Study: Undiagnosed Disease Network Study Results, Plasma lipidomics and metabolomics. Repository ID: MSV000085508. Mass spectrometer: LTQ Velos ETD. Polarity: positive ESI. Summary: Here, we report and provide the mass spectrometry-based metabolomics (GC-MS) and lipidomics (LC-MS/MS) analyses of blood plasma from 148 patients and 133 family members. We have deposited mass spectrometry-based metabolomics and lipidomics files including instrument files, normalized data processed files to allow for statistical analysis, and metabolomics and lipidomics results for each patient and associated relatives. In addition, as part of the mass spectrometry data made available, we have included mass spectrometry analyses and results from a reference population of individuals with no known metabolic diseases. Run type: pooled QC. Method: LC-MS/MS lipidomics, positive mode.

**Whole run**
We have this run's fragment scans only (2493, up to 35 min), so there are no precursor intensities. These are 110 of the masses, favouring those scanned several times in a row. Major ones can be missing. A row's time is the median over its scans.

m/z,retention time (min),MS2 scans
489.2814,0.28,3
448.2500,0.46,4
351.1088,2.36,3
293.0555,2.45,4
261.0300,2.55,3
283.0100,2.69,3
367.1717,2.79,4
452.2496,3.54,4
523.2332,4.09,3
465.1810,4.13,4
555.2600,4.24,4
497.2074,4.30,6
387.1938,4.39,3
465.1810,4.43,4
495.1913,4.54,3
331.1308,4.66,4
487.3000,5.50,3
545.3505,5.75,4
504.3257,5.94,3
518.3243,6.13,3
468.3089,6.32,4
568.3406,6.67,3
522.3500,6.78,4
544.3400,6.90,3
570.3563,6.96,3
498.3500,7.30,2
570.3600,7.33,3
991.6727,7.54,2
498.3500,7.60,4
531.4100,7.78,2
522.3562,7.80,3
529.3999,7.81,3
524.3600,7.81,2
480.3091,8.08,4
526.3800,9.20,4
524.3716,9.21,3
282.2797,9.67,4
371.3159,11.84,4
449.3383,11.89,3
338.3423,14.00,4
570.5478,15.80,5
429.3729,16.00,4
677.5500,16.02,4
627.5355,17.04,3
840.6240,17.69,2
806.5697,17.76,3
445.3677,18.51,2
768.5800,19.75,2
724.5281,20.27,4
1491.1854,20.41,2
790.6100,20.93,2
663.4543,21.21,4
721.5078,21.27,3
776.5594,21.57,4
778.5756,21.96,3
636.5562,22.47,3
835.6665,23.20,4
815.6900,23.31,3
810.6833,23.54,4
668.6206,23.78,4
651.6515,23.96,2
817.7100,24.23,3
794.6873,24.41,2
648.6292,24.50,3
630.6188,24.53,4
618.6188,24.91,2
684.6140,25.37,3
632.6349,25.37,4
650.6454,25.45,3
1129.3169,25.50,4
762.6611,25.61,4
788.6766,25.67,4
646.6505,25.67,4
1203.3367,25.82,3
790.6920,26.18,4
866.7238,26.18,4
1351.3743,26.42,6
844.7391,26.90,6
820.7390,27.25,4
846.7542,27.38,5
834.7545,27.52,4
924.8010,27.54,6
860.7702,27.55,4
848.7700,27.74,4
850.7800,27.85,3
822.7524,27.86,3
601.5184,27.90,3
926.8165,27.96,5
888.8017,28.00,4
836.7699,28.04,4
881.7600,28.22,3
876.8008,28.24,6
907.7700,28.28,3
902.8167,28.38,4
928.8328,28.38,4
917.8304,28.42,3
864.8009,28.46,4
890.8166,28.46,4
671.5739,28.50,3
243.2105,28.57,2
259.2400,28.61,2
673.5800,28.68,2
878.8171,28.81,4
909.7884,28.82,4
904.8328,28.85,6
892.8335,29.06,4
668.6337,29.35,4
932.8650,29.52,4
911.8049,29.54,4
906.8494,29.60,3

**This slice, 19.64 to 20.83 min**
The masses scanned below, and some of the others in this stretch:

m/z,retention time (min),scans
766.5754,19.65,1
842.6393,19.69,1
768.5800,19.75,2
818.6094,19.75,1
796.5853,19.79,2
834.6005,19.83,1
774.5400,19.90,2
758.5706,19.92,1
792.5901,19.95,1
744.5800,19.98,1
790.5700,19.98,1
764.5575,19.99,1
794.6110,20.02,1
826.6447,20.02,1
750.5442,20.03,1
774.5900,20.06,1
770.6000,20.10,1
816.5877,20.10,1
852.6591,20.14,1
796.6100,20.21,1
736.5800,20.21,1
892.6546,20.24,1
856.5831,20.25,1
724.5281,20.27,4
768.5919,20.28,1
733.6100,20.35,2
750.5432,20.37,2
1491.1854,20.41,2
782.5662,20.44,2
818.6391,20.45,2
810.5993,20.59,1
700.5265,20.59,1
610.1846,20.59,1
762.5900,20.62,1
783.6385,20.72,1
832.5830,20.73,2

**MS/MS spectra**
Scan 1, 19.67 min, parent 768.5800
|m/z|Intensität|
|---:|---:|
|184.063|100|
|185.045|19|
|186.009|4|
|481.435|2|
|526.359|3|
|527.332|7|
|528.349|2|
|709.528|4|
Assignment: Best ion formula, uncertain: C44H81NO7P+. The selected precursor is its M+2 isotope peak.

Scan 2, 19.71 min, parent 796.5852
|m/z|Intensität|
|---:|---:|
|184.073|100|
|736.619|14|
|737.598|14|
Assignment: The ion is C45H83NO8P+. Confidence 1.00. Likely class: Glycerophospholipids.
Peak formulas, by exact mass:
- m/z 184.073 C5H15NO4P+

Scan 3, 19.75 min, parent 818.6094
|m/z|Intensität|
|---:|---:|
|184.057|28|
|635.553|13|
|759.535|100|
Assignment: Best ion formula, uncertain: C48H85NO7P+. This scan alone may not settle the call. Confidence 0.79.
Peak formulas, by exact mass:
- m/z 759.535 C45H76O7P+ loss of C3H9N

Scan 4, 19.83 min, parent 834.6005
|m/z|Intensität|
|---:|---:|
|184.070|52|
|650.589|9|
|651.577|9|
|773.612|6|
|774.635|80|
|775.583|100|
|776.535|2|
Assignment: Best ion formula, uncertain: C48H85NO8P+.

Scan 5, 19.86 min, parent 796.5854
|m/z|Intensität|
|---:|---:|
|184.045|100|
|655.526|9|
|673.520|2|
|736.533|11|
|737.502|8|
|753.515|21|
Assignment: Best ion formula, uncertain: C45H83NO8P+. This scan alone may not settle the call.

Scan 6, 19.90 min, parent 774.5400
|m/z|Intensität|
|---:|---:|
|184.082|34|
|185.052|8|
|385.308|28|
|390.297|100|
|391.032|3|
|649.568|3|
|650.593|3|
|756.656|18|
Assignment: Best ion formula, uncertain: C45H77NO7P+. This scan alone may not settle the call.

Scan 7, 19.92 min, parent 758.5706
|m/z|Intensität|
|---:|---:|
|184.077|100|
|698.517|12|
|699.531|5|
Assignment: Best ion formula, uncertain: C42H81NO8P+. This scan alone may not settle the call.

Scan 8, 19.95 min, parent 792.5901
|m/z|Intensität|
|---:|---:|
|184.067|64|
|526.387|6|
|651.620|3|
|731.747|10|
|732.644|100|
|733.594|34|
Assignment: Best ion formula, uncertain: C46H83NO7P+. Some main peaks are unassigned, so the spectrum may be mixed.

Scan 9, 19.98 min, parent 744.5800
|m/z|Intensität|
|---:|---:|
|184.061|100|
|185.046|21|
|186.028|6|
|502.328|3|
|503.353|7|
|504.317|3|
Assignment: A weak lead: PC O-34:3, C42H80NO7P, [M+H]+. The selected precursor is its M+2 isotope peak. Confidence 0.50.

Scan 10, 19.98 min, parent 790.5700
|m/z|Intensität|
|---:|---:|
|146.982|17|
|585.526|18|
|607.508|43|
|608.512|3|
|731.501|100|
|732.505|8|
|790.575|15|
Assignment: Ion C44H82NNaO7P+, likely [M+Na]+ of C44H82NO7P; structure open. Confidence 0.77. Likely class: Glycerophospholipids.
Peak formulas, by exact mass:
- m/z 790.575 precursor
- m/z 731.501 C41H73NaO7P+ loss of C3H9N
- m/z 146.982 C2H5NaO4P+

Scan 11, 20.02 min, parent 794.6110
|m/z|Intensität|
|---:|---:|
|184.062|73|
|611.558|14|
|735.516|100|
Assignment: Best ion formula, uncertain: C46H85NO7P+. This scan alone may not settle the call.

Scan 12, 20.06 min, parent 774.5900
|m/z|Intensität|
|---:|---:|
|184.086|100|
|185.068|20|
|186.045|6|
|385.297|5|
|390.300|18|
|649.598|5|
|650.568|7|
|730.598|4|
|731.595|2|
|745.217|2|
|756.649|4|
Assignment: Best ion formula, uncertain: C46H80NO8+. This scan alone may not settle the call. Some main peaks are unassigned, so the spectrum may be mixed.

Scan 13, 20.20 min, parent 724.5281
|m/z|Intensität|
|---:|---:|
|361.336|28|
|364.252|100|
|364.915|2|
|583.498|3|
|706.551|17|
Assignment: Best ion formula, uncertain: C41H75NO7P+. Confidence 0.84. Likely class: Glycerophospholipids. This scan alone may not settle the call.
Peak formulas, by exact mass:
- m/z 361.336 C24H43NO+•

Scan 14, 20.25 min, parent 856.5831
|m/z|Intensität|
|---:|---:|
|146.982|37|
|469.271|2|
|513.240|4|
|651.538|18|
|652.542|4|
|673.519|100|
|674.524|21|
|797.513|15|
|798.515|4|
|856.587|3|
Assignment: A weak lead: PC 40:6, C48H84NO8P, [M+Na]+. Confidence 0.61.
Peak formulas, by exact mass:
- m/z 856.587 precursor
- m/z 797.513 C45H75NaO8P+ loss of C3H9N
- m/z 651.538 C43H71O4+
- m/z 513.240 C27H39NaO6P+
- m/z 146.982 C2H5NaO4P+

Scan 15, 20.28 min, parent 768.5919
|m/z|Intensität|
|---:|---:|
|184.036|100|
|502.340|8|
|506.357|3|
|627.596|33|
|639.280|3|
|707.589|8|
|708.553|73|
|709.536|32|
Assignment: Best ion formula, uncertain: C44H83NO7P+. Confidence 0.79. Likely class: Glycerophospholipids. This scan alone may not settle the call.
Peak formulas, by exact mass:
- m/z 184.036 C4H11NO5P+

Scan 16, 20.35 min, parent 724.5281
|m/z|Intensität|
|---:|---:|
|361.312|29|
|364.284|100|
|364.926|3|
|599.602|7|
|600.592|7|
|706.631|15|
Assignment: A weak lead: PE 36:3, C41H76NO8P, [M+H-H2O]+. This scan alone may not settle the call. Confidence 0.66.
Peak formulas, by exact mass:
- m/z 364.284 C22H38NO3+
- m/z 361.312 C24H41O2+

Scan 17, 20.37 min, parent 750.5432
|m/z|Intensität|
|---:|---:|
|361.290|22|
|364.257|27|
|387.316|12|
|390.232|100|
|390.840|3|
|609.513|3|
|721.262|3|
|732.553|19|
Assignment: A weak lead: PE 38:4, C43H78NO8P, [M+H-H2O]+. Confidence 0.61.
Peak formulas, by exact mass:
- m/z 390.232 C23H35O3P+•
- m/z 361.290 C27H37+

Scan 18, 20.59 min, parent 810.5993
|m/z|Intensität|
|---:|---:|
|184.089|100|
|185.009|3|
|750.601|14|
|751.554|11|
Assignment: Best ion formula, uncertain: C46H85NO8P+. This scan alone may not settle the call. Confidence 0.68.
Peak formulas, by exact mass:
- m/z 751.554 C43H78NO7P+•

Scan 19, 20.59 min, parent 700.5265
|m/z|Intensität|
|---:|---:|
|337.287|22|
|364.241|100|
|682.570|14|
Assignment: A weak lead: PE 34:1, C39H76NO8P, [M+H-H2O]+. Confidence 0.64.
Peak formulas, by exact mass:
- m/z 337.287 C18H42O3P+

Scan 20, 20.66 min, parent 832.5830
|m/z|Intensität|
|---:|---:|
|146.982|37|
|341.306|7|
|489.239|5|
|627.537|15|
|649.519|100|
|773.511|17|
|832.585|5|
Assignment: A weak lead: PC 38:4, C46H84NO8P, [M+Na]+. Confidence 0.50.
Peak formulas, by exact mass:
- m/z 832.585 precursor
- m/z 773.511 C43H75NaO8P+ loss of C3H9N
- m/z 627.537 C41H71O4+
- m/z 489.239 C25H39NaO6P+
- m/z 341.306 C21H41O3+
- m/z 146.982 C2H5NaO4P+

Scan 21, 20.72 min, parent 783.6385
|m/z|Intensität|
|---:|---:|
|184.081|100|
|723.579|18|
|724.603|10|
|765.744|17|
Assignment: Best ion formula, uncertain: C45H88N2O6P+. This scan alone may not settle the call.

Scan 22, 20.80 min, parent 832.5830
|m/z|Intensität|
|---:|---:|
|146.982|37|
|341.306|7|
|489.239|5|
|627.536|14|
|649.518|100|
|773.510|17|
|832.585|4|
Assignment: A weak lead: PC 38:4, C46H84NO8P, [M+Na]+. Confidence 0.50.
Peak formulas, by exact mass:
- m/z 832.585 precursor
- m/z 773.510 C43H75NaO8P+ loss of C3H9N
- m/z 489.239 C25H39NaO6P+
- m/z 341.306 C21H41O3+
- m/z 146.982 C2H5NaO4P+

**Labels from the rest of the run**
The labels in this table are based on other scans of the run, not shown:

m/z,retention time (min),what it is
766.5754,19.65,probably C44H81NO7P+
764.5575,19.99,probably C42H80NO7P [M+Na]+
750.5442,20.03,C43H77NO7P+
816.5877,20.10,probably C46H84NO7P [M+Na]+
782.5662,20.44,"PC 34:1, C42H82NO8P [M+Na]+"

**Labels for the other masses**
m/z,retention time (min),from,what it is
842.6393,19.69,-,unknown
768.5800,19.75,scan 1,perhaps an isotope peak of C44H81NO7P+
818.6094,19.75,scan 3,tentatively C48H85NO7P+
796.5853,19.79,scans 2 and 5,C45H83NO8P+
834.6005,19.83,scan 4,tentatively C48H85NO8P+
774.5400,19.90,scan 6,tentatively C45H77NO7P+
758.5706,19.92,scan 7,tentatively C42H81NO8P+
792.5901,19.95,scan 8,tentatively C46H83NO7P+ (the spectrum may be mixed)
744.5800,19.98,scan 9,perhaps an isotope peak of C42H81NO7P+
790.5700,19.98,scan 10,probably C44H82NO7P [M+Na]+
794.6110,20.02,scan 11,tentatively C46H85NO7P+
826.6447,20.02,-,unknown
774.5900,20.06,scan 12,tentatively C46H80NO8+ (the spectrum may be mixed)
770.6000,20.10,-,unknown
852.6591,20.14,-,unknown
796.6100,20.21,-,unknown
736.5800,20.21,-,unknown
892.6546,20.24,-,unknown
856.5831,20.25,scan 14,"tentatively PC 40:6, C48H84NO8P [M+Na]+"
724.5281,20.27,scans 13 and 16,"tentatively PE 36:3, C41H76NO8P [M+H-H2O]+"
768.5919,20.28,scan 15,tentatively C44H83NO7P+
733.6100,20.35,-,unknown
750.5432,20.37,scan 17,"tentatively PE 38:4, C43H78NO8P [M+H-H2O]+"
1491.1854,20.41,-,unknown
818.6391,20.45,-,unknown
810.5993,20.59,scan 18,tentatively C46H85NO8P+
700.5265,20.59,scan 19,"tentatively PE 34:1, C39H76NO8P [M+H-H2O]+"
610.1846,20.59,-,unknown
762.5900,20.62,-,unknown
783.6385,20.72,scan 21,tentatively C45H88N2O6P+
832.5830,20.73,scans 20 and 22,"tentatively PC 38:4, C46H84NO8P [M+Na]+"